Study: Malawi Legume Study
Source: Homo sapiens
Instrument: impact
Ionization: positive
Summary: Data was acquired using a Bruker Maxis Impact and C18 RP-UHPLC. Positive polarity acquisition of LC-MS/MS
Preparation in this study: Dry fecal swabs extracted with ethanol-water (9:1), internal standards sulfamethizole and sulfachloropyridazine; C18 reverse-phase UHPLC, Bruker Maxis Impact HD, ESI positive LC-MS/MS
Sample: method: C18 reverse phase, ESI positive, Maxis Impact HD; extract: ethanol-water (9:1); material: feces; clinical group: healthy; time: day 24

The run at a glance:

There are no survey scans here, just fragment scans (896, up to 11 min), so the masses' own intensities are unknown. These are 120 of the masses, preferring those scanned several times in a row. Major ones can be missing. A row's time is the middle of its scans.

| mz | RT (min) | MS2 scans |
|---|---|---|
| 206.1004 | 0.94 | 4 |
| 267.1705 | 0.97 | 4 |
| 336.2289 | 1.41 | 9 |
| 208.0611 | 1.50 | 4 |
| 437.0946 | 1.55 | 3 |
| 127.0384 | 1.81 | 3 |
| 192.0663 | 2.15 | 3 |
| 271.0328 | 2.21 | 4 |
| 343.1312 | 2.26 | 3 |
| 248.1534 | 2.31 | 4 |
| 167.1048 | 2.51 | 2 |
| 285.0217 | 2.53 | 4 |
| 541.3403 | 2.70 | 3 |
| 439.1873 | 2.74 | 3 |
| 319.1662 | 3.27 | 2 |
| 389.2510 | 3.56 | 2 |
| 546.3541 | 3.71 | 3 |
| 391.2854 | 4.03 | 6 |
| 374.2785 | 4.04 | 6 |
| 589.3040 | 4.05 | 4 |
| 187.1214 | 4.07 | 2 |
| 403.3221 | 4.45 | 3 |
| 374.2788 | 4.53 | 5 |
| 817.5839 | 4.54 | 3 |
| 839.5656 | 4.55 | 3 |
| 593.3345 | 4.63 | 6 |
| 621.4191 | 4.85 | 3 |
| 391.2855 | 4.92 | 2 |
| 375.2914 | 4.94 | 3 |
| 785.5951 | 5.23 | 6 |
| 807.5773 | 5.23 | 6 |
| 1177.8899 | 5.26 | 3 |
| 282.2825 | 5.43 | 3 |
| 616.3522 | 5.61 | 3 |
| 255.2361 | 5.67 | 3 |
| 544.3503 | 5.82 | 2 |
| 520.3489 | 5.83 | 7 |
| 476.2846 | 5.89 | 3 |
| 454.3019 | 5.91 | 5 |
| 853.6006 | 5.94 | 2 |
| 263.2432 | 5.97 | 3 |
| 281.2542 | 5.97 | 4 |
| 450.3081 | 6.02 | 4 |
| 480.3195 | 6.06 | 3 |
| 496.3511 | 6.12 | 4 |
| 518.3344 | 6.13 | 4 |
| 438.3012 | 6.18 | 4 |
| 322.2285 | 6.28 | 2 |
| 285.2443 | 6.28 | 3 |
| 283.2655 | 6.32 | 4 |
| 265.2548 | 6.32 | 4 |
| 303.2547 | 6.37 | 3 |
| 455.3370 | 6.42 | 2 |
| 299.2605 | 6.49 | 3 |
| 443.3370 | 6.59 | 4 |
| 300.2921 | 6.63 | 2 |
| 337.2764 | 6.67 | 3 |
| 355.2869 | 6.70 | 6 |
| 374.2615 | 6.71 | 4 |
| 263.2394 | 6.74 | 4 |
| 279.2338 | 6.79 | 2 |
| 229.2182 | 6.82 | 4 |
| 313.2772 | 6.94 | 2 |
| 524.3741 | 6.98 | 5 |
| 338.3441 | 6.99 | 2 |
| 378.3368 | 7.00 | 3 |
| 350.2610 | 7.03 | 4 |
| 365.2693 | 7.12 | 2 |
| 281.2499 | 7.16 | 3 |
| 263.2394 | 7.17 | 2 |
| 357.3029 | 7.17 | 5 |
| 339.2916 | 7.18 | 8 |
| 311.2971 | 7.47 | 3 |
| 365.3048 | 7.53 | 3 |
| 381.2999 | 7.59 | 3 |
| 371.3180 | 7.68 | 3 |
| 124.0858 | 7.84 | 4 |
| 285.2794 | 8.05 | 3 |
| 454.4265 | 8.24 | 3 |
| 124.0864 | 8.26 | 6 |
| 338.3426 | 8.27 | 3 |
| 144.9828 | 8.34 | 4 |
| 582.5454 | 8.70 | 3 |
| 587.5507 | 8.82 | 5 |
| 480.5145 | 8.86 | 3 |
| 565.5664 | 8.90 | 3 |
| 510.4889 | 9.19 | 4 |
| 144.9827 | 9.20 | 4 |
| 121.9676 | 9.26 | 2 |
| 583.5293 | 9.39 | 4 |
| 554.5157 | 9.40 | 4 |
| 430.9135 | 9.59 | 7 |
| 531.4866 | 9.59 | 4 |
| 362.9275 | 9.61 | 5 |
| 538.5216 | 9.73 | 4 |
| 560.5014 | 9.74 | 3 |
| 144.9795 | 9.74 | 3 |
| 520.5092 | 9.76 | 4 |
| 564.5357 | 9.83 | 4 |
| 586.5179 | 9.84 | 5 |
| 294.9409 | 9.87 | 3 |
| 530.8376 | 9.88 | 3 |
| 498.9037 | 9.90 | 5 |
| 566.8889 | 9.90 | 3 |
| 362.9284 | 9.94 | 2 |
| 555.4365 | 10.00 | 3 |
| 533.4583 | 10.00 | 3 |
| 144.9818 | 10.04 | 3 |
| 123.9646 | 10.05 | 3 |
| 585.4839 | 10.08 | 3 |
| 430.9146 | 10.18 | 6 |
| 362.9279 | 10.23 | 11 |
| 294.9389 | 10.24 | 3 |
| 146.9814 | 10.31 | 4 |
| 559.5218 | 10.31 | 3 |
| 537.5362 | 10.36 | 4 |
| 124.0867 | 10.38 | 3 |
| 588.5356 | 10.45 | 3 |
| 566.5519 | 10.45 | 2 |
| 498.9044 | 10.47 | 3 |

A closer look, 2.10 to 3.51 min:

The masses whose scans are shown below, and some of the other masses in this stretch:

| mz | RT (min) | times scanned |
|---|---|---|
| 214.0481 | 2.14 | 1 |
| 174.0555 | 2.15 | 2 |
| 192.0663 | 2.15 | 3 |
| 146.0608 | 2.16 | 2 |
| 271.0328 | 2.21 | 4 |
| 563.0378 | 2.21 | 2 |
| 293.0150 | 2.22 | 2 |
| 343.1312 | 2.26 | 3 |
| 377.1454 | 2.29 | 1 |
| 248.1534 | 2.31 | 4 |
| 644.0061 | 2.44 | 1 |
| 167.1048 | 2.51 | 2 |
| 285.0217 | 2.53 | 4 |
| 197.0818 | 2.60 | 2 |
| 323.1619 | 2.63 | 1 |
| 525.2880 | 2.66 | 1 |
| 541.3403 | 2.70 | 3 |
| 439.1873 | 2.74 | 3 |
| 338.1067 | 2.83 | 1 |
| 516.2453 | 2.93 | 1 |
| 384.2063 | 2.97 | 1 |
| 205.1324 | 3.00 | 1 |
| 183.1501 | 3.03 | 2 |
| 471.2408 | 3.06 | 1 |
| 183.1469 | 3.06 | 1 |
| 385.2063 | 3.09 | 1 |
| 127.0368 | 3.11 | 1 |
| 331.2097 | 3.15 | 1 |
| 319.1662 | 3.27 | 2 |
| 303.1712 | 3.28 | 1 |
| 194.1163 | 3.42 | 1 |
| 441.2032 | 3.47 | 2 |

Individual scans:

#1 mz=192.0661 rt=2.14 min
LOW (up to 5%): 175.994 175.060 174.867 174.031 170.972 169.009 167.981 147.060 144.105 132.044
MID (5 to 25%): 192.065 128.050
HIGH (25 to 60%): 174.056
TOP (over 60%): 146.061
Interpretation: Likely (2-oxo-2,3-dihydro-1H-indol-3-yl)acetic acid, O=C(O)CC1C(O)=Nc2ccccc21 (C10H9NO3, [M+H]+).
Peaks: m/z 128.050 C9H6N+ (loss of CH2O2 + H2O); m/z 146.061 C9H8NO+ (loss of CH2O2); m/z 174.056 C10H8NO2+ (loss of H2O); m/z 192.065 precursor
Ranked candidates for C10H9NO3 [M+H]+: (2-oxo-2,3-dihydro-1H-indol-3-yl)acetic acid, O=C(O)CC1C(O)=Nc2ccccc21, p=78%; 4-hydroxy-1,2-dihydroquinoline-2-carboxylic acid, O=C(O)C1C=C(O)c2ccccc2N1, p=3%; other, p=19%

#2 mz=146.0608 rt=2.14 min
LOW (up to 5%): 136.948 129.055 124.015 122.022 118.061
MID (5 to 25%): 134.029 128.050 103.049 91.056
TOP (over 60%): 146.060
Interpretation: The ion is C9H8NO+. May be an in-source fragment.

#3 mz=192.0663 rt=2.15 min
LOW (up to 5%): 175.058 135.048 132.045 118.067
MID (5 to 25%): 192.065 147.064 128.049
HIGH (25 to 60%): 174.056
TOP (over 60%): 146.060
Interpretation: Likely (2-oxo-2,3-dihydro-1H-indol-3-yl)acetic acid, O=C(O)CC1C(O)=Nc2ccccc21 (C10H9NO3, [M+H]+). Likely class: Indoles and derivatives.
Peaks: m/z 128.049 C9H6N+ (loss of CH2O2 + H2O); m/z 146.060 C9H8NO+ (loss of CH2O2); m/z 174.056 C10H8NO2+ (loss of H2O); m/z 192.065 precursor
Ranked candidates for C10H9NO3 [M+H]+: (2-oxo-2,3-dihydro-1H-indol-3-yl)acetic acid, O=C(O)CC1C(O)=Nc2ccccc21, p=78%; 4-hydroxy-1,2-dihydroquinoline-2-carboxylic acid, O=C(O)C1C=C(O)c2ccccc2N1, p=3%; other, p=19%

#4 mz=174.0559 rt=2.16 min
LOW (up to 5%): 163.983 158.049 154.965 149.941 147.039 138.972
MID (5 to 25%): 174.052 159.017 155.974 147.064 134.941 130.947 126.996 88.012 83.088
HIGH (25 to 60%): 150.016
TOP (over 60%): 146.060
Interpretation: Elutes with scan 1, and together they fit one molecule, C10H9NO3, as [M+H]+ there and [M+H-H2O]+ here. So this ion is probably C10H8NO2+.

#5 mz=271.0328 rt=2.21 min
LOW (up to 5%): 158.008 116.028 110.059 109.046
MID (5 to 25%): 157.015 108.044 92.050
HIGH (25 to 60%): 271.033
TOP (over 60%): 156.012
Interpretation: Neutral formula C9H10N4O2S2 ([M+H]+); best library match sulfamethizole, SMILES Cc1nnc(NS(=O)(=O)c2ccc(N)cc2)s1.
Peaks: m/z 92.050 C6H6N+ (*c1ccc(N)cc1); m/z 108.044 C6H6NO+ (loss of C3H5N3OS2); m/z 116.028 C3H6N3S+ (loss of C6H5NO2S); m/z 156.012 C6H6NO2S+ (*S(=O)(=O)c1ccc(N)cc1); m/z 271.033 precursor

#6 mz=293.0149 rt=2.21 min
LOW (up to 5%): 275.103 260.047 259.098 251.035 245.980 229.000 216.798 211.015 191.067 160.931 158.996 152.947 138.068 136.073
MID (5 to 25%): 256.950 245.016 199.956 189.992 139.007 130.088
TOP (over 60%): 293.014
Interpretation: Comes out with scan 5, and together they fit one molecule, C9H10N4O2S2, as [M+H]+ there and [M+Na]+ here. The ion is then C9H10N4NaO2S2+.

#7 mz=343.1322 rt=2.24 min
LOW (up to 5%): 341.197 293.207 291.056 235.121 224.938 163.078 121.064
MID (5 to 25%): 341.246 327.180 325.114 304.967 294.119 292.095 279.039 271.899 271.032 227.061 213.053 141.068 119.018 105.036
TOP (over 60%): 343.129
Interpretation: Best ion formula, uncertain: C18H19N2O5+. A better scan would help confirm this.

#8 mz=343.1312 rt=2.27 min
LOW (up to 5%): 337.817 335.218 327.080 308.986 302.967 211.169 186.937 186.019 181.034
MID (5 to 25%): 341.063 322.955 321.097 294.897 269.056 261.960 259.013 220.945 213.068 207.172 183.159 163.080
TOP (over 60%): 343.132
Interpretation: Best ion formula, uncertain: C18H19N2O5+. A better scan would help confirm this.

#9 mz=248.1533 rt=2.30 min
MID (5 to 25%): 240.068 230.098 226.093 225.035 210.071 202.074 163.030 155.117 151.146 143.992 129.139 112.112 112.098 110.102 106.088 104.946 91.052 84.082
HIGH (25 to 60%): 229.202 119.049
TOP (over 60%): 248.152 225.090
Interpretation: Fragments with one fitting formula: 129.139 C7H17N2+, 112.112 C7H14N+.

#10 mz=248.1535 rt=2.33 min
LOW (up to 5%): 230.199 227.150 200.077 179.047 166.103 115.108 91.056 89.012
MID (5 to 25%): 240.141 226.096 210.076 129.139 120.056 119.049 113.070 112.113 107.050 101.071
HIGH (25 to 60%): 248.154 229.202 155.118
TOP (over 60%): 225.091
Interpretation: Fragments with one fitting formula: 129.139 C7H17N2+, 112.113 C7H14N+, 101.071 C4H9N2O+.

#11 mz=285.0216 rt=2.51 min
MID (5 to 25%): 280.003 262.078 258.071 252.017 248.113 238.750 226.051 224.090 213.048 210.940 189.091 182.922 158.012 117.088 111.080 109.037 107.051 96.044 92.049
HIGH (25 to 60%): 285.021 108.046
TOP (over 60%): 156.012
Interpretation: Tentatively Sulfachloropyridazine, Nc1ccc(S(=O)(=O)Nc2ccc(Cl)nn2)cc1 (C10H9ClN4O2S, [M+H]+). Likely class: Benzene and substituted derivatives. A better scan would help confirm this.
Peaks: m/z 96.044 C5H6NO+ (loss of C5H4ClN3OS); m/z 108.046 C6H6NO+ (loss of C4H4ClN3OS); m/z 156.012 C6H6NO2S+ (loss of C4H4ClN3); m/z 158.012 C5H5ClN3O+ (loss of C5H5NOS); m/z 285.021 precursor
Ranked candidates for C10H9ClN4O2S [M+H]+: Sulfachloropyridazine, Nc1ccc(S(=O)(=O)Nc2ccc(Cl)nn2)cc1, p=54%; Sulfaclozine, Nc1ccc(S(=O)(=O)Nc2cncc(Cl)n2)cc1, p=28%; sulfachlorpyrazine, Nc1ccc(S(=O)(=O)Nc2cnc(Cl)cn2)cc1, p=3%; other, p=15%

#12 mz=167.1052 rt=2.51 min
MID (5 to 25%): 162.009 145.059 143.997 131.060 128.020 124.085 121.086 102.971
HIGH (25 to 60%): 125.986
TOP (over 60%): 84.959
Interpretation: Likely inorganic or metal-containing ion. A better scan would help confirm this.

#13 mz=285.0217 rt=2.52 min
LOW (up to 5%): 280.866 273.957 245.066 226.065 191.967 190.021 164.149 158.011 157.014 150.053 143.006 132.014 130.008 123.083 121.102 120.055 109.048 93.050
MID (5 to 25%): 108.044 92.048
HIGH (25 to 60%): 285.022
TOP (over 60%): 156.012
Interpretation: Tentatively Sulfachloropyridazine, Nc1ccc(S(=O)(=O)Nc2ccc(Cl)nn2)cc1 (C10H9ClN4O2S, [M+H]+). Likely class: Benzene and substituted derivatives. A better scan would help confirm this.
Peaks: m/z 108.044 C4H4N4+•; m/z 156.012 C6H6NO2S+ (loss of C4H4ClN3); m/z 285.022 precursor
Ranked candidates for C10H9ClN4O2S [M+H]+: Sulfachloropyridazine, Nc1ccc(S(=O)(=O)Nc2ccc(Cl)nn2)cc1, p=54%; Sulfaclozine, Nc1ccc(S(=O)(=O)Nc2cncc(Cl)n2)cc1, p=33%; sulfachlorpyrazine, Nc1ccc(S(=O)(=O)Nc2cnc(Cl)cn2)cc1, p=3%; other, p=10%

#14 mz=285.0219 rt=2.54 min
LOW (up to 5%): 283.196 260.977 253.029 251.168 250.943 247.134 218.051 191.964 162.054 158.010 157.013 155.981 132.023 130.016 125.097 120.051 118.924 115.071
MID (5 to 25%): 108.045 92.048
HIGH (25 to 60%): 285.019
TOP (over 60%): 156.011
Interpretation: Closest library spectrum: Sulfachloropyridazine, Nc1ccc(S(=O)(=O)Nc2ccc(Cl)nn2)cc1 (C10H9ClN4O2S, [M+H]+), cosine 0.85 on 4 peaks; too weak to name it.

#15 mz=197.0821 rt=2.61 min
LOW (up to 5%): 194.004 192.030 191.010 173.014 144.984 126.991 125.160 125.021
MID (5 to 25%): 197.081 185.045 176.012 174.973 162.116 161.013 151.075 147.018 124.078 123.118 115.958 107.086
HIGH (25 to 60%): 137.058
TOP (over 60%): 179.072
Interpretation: C10H13O4+; most likely C10H12O4 as [M+H]+. No structure assigned.
Peaks: m/z 107.086 C8H11+ (loss of C2H2O4); m/z 179.072 C10H11O3+ (loss of H2O); m/z 197.081 precursor
Ranked candidates for C10H12O4 [M+H]+: Xanthoxylin, COc1cc(O)c(C(C)=O)c(OC)c1, p=34%; 2',6'-Dimethoxy-4'-hydroxyacetophenone, COc1cc(O)cc(OC)c1C(C)=O, p=5%; 3,7-dimethyl-2,3,7,8-tetrahydropyrano[4,3-b]pyran-4,5-dione, CC1CC2=C(C(=O)O1)C(=O)C(C)CO2, p=4%; other, p=57%

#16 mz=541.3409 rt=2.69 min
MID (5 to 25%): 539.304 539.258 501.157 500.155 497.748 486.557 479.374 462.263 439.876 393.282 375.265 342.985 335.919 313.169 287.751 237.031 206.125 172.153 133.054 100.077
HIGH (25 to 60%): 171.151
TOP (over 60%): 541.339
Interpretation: Best ion formula, uncertain: C30H45N4O5+. A better scan would help confirm this.

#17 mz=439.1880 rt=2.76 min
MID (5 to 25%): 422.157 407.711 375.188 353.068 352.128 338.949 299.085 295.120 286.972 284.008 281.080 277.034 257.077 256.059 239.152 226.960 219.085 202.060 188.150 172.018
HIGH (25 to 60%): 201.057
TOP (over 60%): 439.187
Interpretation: Best ion formula, uncertain: C24H27N2O6+. A better scan would help confirm this.

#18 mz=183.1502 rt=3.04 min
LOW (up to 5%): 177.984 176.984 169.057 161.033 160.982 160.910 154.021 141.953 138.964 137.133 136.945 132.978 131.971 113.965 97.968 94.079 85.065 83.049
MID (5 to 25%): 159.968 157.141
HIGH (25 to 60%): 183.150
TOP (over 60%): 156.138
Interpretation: C10H19N2O+; most likely C10H18N2O as [M+H]+. No structure assigned. A better scan would help confirm this.
Peaks: m/z 156.138 C9H18NO+ (loss of HCN); m/z 183.150 precursor

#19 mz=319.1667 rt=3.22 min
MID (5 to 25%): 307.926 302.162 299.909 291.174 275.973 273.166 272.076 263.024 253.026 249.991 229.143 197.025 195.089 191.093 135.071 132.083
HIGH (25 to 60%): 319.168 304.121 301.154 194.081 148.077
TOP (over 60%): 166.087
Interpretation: Best ion formula, uncertain: C17H23N2O4+. A better scan would help confirm this.

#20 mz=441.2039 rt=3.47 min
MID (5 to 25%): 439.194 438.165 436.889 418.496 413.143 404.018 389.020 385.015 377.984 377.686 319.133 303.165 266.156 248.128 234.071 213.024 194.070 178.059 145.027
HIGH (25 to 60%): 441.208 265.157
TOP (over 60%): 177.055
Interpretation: [M+H]+ of C24H28N2O6; probably Diferuloyl putrescine, COc1cc(C=CC(=O)NCCCCNC(=O)C=Cc2ccc(O)c(OC)c2)ccc1O or a near isomer.
Peaks: m/z 177.055 C10H9O3+; m/z 248.128 C14H18NO3+ (loss of C10H11NO3); m/z 265.157 C14H21N2O3+ (loss of C10H8O3); m/z 266.156 C18H20NO+ (loss of C6H9NO5); m/z 441.208 precursor
Ranked candidates for C24H28N2O6 [M+H]+: Diferuloyl putrescine, COc1cc(C=CC(=O)NCCCCNC(=O)C=Cc2ccc(O)c(OC)c2)ccc1O, p=47%; COc1ccc(C=CC(=O)NCCCCNC(=O)C=Cc2ccc(OC)c(O)c2)cc1O, p=9%; other, p=44%

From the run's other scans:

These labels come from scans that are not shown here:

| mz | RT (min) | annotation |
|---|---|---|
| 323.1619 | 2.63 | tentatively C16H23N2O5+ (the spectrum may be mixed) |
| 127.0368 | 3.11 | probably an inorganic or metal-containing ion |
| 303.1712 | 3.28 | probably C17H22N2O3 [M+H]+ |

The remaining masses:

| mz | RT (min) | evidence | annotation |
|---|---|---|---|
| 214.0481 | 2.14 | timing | probably [M+Na]+ of the molecule that gives 192.0663 (likely (2-oxo-2,3-dihydro-1H-indol-3-yl)acetic acid) |
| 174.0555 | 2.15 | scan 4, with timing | probably [M+H-H2O]+ of the molecule that gives 192.0663 (likely (2-oxo-2,3-dihydro-1H-indol-3-yl)acetic acid) |
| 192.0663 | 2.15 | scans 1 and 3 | likely (2-oxo-2,3-dihydro-1H-indol-3-yl)acetic acid, C10H9NO3 [M+H]+ |
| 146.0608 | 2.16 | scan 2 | probably C9H8NO+ |
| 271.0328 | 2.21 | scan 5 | putatively sulfamethizole, C9H10N4O2S2 [M+H]+, often an added standard |
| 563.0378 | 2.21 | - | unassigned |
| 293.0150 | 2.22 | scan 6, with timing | probably [M+Na]+ of the molecule that gives 271.0328 (putatively sulfamethizole), often an added standard |
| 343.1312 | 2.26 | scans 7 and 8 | tentatively C18H19N2O5+ |
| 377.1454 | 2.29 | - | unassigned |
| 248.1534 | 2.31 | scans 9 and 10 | unassigned |
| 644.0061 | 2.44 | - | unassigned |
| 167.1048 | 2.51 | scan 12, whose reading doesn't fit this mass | unassigned |
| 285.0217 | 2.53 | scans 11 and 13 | tentatively Sulfachloropyridazine, C10H9ClN4O2S [M+H]+, often an added standard |
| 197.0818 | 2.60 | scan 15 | probably C10H12O4 [M+H]+ |
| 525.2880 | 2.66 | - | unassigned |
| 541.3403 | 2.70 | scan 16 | tentatively C30H45N4O5+ |
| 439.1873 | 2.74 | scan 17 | tentatively C24H27N2O6+ |
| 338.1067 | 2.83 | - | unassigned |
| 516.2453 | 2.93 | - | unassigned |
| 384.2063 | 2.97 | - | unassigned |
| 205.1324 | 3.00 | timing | probably [M+Na]+ of the molecule that gives 183.1501 (C10H18N2O) |
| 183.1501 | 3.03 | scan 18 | probably C10H18N2O [M+H]+ |
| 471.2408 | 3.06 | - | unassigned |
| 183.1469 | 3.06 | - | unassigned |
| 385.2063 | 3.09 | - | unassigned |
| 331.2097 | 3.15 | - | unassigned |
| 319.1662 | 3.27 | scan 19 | tentatively C17H23N2O4+ |
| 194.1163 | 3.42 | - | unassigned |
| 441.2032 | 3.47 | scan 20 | likely Diferuloyl putrescine or an isomer, C24H28N2O6 [M+H]+ |

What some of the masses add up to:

- At 2.15 min, 3 masses probably come from one molecule, likely (2-oxo-2,3-dihydro-1H-indol-3-yl)acetic acid (C10H9NO3): 192.0663 [M+H]+, 214.0481 [M+Na]+ and 174.0555 [M+H-H2O]+.
- At 2.21 min, 2 masses probably come from one molecule, putatively sulfamethizole (C9H10N4O2S2), often an added standard: 271.0328 [M+H]+ and 293.0150 [M+Na]+.
- At 3.03 min, 2 masses probably come from one molecule, C10H18N2O: 183.1501 [M+H]+ and 205.1324 [M+Na]+.